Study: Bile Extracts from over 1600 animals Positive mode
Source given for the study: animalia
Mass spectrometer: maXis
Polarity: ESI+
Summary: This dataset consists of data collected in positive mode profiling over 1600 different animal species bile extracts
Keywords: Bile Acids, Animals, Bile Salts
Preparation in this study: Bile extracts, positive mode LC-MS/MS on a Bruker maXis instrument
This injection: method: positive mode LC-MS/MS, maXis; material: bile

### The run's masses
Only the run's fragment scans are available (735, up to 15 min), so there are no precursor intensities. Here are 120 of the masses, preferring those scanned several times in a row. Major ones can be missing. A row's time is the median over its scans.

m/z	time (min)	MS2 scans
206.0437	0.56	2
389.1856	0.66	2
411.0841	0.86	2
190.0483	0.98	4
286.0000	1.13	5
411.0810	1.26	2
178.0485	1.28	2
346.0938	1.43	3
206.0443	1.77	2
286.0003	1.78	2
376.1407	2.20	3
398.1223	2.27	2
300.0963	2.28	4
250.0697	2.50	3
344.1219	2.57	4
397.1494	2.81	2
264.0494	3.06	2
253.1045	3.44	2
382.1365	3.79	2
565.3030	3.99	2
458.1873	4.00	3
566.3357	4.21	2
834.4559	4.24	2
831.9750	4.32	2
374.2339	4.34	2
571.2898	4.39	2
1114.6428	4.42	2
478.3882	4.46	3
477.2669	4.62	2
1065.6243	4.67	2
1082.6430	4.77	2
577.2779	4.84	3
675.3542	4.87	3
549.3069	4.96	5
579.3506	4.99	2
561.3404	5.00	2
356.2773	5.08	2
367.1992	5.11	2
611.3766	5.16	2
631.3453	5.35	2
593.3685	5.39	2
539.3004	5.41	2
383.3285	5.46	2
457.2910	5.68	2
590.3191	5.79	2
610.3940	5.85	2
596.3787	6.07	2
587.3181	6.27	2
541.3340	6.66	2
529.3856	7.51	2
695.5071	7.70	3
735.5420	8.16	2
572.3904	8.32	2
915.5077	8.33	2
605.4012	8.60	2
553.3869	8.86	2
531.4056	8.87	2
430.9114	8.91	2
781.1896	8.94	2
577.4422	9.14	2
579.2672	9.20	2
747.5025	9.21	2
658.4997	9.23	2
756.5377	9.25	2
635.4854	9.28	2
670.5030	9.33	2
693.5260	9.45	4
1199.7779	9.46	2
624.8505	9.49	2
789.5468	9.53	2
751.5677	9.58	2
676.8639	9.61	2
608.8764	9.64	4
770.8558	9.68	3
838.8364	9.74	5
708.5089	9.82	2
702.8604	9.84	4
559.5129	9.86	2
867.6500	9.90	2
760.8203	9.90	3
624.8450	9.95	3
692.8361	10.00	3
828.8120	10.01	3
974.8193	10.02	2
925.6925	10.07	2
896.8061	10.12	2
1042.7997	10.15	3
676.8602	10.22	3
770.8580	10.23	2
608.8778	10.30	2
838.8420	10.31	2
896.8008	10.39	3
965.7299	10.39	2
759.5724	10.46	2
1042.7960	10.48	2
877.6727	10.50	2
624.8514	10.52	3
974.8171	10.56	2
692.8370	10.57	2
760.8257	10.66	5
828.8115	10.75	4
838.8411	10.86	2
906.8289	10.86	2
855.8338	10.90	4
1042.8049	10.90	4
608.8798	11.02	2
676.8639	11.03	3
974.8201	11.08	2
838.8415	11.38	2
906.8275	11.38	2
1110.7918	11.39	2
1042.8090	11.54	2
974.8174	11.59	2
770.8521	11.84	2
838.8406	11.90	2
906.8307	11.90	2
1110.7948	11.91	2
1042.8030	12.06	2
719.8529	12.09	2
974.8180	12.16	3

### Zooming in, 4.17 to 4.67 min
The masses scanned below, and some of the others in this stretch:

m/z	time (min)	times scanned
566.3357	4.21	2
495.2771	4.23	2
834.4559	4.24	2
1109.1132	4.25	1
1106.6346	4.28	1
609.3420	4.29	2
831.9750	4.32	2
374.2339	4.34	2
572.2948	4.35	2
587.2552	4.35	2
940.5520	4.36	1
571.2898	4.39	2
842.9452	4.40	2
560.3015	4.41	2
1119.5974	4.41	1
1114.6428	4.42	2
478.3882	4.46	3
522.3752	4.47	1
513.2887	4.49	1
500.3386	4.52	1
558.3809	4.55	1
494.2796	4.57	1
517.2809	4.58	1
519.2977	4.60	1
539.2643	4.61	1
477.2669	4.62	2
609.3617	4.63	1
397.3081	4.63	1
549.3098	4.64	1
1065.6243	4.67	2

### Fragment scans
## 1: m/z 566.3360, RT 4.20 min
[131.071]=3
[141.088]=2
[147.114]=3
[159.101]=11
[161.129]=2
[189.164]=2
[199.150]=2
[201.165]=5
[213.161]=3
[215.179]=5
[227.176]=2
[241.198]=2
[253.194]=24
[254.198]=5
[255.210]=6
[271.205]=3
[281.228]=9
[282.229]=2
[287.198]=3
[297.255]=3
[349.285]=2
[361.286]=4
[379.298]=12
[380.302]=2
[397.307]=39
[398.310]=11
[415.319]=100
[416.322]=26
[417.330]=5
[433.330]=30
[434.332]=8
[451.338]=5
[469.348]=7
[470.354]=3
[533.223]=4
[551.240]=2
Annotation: Composition C27H52NO9S+; not identified further.

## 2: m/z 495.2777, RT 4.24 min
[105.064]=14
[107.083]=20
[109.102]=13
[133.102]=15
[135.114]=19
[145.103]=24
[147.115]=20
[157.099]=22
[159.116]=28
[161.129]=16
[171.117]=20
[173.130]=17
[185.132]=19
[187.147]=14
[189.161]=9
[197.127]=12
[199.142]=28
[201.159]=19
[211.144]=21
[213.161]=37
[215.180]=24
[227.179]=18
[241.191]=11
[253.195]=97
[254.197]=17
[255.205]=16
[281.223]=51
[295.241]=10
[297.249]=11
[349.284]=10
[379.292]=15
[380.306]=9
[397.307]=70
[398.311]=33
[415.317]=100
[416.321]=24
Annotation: Likely formula C27H46O8S ([M+H-2H2O]+, ion C27H43O6S+).
Ranked candidates for C27H46O8S [M+H-2H2O]+: CC(CCC1OCC1COS(=O)(=O)O)C1CCC2C3C(O)CC4CC(O)CCC4(C)C3CC(O)C12C (in silico) (8%); CC(COS(=O)(=O)O)C(=O)CCC(C)C1CCC2C3C(O)CC4CC(O)CCC4(C)C3CC(O)C12C (in silico) (3%); something else (89%)
Annotated peaks: 415.317 = C27H43O3+ (SO3 lost); 397.307 = C27H41O2+ (H2O4S lost); 295.241 = C22H31+; 253.195 = C19H25+; 227.179 = C17H23+; 213.161 = C16H21+; 187.147 = C14H19+; 185.132 = C14H17+; 171.117 = C13H15+; 159.116 = C12H15+; 147.115 = C11H15+; 145.103 = C8H17S+; 133.102 = C10H13+; 109.102 = C8H13+

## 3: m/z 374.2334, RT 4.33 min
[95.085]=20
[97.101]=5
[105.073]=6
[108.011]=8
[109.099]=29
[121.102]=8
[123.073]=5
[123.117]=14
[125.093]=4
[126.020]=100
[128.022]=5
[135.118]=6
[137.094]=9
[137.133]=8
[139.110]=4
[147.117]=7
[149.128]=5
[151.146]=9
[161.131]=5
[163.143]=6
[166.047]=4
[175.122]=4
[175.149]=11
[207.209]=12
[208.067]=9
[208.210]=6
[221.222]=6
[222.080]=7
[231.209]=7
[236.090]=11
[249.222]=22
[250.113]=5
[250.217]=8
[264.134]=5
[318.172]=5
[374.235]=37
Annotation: Best ion formula, uncertain: C19H36NO4S+.
Annotated peaks: 374.235 = C19H36NO4S+ precursor; 318.172 = C15H28NO4S+ (C4H8 lost); 250.217 = C16H28NO+ (C3H8O3S lost); 249.222 = C17H29O+ (C2H7NO3S lost); 231.209 = C17H27+; 222.080 = C8H16NO4S+ (C11H20 lost); 207.209 = C15H27+ (C4H9NO4S lost); 175.149 = C13H19+; 161.131 = C12H17+; 147.117 = C11H15+; 139.110 = C9H15O+; 137.133 = C10H17+; 135.118 = C10H15+; 126.020 = C5H4NO3+; 123.117 = C9H15+; 121.102 = C9H13+; 108.011 = C2H6NO2S+; 105.073 = C5H13S+; 97.101 = C7H13+; 95.085 = C7H11+

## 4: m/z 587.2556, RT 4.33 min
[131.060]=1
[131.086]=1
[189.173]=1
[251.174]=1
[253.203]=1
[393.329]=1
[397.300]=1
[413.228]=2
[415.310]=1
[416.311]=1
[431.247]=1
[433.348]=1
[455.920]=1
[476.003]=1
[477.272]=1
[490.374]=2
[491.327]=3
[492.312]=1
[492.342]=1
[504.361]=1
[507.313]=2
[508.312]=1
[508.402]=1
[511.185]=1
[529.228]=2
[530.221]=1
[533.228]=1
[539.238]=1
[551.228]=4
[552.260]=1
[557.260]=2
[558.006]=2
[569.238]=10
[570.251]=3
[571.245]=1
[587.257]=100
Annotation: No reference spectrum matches. Formula: undetermined. Precursor loses 3 H2O to 533.228. Fragments with one fitting formula: 131.086 C10H11+.

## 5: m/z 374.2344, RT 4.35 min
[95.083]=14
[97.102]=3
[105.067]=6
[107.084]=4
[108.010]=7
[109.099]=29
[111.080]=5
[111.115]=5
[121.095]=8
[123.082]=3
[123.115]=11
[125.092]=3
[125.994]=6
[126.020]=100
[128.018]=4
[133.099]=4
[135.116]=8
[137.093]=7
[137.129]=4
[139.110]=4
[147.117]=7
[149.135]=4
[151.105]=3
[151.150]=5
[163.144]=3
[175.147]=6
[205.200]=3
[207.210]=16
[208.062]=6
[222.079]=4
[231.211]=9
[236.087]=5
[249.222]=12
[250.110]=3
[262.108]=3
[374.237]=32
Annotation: Best ion formula, uncertain: C19H36NO4S+.
Annotated peaks: 374.237 = C19H36NO4S+ precursor; 249.222 = C17H29O+ (C2H7NO3S lost); 231.211 = C17H27+; 222.079 = C8H16NO4S+ (C11H20 lost); 208.062 = C7H14NO4S+ (C12H22 lost); 207.210 = C15H27+ (C4H9NO4S lost); 175.147 = C13H19+; 147.117 = C11H15+; 139.110 = C9H15O+; 135.116 = C10H15+; 128.018 = C5H6NOS+; 126.020 = C5H4NO3+; 111.115 = C8H15+; 111.080 = C7H11O+; 109.099 = C8H13+; 108.010 = C2H6NO2S+; 107.084 = C8H11+

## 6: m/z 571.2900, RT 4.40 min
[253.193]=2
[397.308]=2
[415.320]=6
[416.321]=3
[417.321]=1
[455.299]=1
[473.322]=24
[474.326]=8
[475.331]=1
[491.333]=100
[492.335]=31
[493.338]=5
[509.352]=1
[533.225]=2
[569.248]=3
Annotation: Likely formula C27H48O9S ([M+Na]+, ion C27H48NaO9S+).
Annotated peaks: 491.333 = C27H48NaO6+ (SO3 lost); 473.322 = C27H46NaO5+ (H2O4S lost)

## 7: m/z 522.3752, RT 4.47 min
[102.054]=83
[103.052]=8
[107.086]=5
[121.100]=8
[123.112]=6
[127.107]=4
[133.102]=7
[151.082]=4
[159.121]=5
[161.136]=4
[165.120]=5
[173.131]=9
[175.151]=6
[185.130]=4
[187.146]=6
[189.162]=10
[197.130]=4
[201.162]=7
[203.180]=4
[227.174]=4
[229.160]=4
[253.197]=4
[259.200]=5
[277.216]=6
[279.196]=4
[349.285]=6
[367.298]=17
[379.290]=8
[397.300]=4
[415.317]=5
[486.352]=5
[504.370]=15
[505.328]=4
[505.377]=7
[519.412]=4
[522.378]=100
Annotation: Best ion formula, uncertain: C30H52NO6+.
Annotated peaks: 522.378 = C30H52NO6+ precursor; 504.370 = C30H50NO5+ (H2O lost); 415.317 = C27H43O3+ (C3H9NO3 lost); 279.196 = C17H27O3+; 277.216 = C18H29O2+; 229.160 = C16H21O+; 203.180 = C15H23+; 201.162 = C15H21+; 189.162 = C14H21+; 173.131 = C13H17+; 133.102 = C10H13+; 121.100 = C9H13+; 107.086 = C8H11+; 102.054 = C4H8NO2+

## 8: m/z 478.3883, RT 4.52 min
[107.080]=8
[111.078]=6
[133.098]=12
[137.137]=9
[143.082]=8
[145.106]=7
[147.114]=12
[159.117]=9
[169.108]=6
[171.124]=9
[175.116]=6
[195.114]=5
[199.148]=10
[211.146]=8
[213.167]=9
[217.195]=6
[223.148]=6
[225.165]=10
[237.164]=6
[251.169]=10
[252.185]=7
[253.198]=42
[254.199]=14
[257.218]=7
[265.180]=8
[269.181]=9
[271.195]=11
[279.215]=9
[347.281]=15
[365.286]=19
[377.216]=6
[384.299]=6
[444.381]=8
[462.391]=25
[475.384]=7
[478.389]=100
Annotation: Best ion formula, uncertain: C29H52NO4+.

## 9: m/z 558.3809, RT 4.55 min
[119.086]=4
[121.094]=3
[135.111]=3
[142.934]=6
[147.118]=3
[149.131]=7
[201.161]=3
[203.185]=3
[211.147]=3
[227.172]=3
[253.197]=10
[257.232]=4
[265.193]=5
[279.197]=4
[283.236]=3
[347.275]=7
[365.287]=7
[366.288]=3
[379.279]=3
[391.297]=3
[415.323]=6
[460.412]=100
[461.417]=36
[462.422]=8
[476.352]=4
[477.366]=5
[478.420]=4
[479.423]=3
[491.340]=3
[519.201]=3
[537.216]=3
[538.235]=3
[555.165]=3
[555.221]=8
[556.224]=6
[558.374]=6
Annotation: Best ion formula, uncertain: C30H56NO6S+.
Annotated peaks: 460.412 = C30H54NO2+ (H2O4S lost); 347.275 = C23H39S+; 265.193 = C20H25+; 149.131 = C11H17+

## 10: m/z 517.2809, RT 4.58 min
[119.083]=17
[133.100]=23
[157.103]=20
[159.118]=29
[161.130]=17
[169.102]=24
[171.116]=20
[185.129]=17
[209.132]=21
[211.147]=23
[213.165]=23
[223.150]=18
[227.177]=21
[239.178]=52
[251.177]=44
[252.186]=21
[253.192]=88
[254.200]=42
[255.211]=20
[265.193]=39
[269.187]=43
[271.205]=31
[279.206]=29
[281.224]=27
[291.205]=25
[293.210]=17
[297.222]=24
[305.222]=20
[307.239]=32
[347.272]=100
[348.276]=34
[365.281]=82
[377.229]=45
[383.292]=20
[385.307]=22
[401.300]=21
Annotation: Best ion formula, uncertain: C26H45O8S+. Class: Steroids and steroid derivatives. A better scan would help confirm this.
Annotated peaks: 377.229 = C22H33O5+; 307.239 = C23H31+; 297.222 = C18H33OS+; 293.210 = C18H29O3+; 281.224 = C21H29+; 271.205 = C19H27O+; 269.187 = C19H25O+; 265.193 = C20H25+; 251.177 = C19H23+; 239.178 = C18H23+; 227.177 = C17H23+; 211.147 = C16H19+; 209.132 = C16H17+; 171.116 = C13H15+; 169.102 = C13H13+; 159.118 = C12H15+; 157.103 = C9H17S+; 133.100 = C10H13+

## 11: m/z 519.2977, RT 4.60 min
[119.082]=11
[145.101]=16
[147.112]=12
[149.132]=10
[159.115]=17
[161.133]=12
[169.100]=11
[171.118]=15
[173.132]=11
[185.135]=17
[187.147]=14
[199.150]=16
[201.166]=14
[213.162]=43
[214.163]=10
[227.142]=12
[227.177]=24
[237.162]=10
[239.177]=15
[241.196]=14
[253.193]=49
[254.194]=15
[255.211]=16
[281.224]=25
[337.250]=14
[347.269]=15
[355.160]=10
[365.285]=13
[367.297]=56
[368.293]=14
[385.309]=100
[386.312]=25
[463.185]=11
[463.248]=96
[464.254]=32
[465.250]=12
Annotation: Composition C26H47O8S+; not identified further.

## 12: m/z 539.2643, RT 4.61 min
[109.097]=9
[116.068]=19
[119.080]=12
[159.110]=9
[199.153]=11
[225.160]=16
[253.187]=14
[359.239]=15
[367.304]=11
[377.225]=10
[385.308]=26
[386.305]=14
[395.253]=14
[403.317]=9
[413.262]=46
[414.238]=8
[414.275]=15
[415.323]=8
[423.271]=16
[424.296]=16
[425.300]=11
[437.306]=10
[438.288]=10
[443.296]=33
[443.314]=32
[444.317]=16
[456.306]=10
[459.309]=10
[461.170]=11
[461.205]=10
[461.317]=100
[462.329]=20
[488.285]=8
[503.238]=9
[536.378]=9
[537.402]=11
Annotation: Composition C26H44NaO8S+; not identified further. A better scan would help confirm this.

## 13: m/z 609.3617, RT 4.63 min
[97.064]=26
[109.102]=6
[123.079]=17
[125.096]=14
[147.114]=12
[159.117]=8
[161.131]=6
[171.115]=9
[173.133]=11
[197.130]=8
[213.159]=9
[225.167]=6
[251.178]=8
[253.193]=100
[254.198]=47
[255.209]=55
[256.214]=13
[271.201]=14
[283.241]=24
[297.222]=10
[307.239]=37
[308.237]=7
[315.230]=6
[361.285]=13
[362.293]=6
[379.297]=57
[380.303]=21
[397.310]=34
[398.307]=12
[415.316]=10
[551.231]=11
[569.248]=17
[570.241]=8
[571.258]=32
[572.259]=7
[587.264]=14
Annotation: Best ion formula, uncertain: C33H53O10+.
Annotated peaks: 415.316 = C27H43O3+ (C6H10O7 lost); 397.310 = C27H41O2+; 379.297 = C27H39O+; 315.230 = C21H31O2+; 307.239 = C23H31+; 297.222 = C21H29O+; 283.241 = C21H31+; 255.209 = C19H27+; 253.193 = C19H25+; 251.178 = C19H23+; 173.133 = C13H17+; 171.115 = C13H15+; 161.131 = C12H17+; 159.117 = C12H15+; 125.096 = C8H13O+; 123.079 = C8H11O+; 109.102 = C8H13+; 97.064 = C6H9O+

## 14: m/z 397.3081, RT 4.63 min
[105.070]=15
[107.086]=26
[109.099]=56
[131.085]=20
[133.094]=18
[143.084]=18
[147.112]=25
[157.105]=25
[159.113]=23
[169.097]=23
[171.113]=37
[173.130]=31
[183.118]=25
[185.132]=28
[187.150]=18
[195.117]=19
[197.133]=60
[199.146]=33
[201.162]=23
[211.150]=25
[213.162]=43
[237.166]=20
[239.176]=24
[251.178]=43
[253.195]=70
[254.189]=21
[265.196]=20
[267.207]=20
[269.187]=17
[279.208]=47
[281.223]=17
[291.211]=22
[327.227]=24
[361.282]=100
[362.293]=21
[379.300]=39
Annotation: Best ion formula, uncertain: C27H41O2+.

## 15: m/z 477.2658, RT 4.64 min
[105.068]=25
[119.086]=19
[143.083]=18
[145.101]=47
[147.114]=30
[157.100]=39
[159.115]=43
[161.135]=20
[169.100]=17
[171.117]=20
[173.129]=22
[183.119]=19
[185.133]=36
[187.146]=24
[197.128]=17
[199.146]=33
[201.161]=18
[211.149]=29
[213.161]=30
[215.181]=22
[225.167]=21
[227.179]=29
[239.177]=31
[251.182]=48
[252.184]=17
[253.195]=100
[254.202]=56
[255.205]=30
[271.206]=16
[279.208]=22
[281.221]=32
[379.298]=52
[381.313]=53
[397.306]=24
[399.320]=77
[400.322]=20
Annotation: Best ion formula, uncertain: C27H41O5S+. Another ion of the same compound would help confirm this.
Annotated peaks: 397.306 = C27H41O2+ (SO3 lost); 381.313 = C27H41O+ (O4S lost); 379.298 = C27H39O+ (H2O4S lost); 279.208 = C21H27+ (C6H14O5S lost); 271.206 = C19H27O+; 253.195 = C19H25+; 251.182 = C16H27S+; 239.177 = C18H23+; 227.179 = C17H23+; 225.167 = C14H25S+; 199.146 = C15H19+; 187.146 = C14H19+; 185.133 = C14H17+; 183.119 = C11H19S+; 171.117 = C13H15+; 169.100 = C13H13+; 161.135 = C9H21S+; 159.115 = C12H15+; 157.100 = C12H13+; 145.101 = C11H13+; 119.086 = C9H11+

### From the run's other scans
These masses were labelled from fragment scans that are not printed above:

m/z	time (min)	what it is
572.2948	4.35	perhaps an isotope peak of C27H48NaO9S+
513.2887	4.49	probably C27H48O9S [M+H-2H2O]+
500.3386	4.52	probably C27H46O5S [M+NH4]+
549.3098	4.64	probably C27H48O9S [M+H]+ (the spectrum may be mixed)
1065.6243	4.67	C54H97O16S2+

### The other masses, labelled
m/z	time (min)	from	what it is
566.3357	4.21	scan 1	probably C27H52NO9S+
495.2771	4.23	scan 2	probably C27H46O8S [M+H-2H2O]+
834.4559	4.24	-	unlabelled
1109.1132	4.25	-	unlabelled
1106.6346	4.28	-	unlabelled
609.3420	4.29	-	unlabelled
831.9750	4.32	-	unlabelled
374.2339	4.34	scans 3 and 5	tentatively C19H36NO4S+
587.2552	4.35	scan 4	unlabelled
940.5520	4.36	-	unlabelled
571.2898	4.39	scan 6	probably C27H48O9S [M+Na]+
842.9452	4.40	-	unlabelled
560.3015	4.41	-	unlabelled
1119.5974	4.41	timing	probably [2M+Na]+ of the molecule that gives 571.2898 (C27H48O9S)
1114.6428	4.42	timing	probably [2M+NH4]+ of the molecule that gives 571.2898 (C27H48O9S)
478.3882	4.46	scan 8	tentatively C29H52NO4+
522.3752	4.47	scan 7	tentatively C30H52NO6+
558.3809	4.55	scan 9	tentatively C30H56NO6S+
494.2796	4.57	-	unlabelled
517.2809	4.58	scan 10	tentatively C26H45O8S+
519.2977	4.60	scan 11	probably C26H47O8S+
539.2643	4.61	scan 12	probably C26H44NaO8S+
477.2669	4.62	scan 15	tentatively C27H41O5S+
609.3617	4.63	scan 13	tentatively C33H53O10+
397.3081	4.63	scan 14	tentatively C27H41O2+

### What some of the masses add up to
- At 4.39 min, 3 masses probably come from one molecule, C27H48O9S: 571.2898 [M+Na]+, 1119.5974 [2M+Na]+ and 1114.6428 [2M+NH4]+.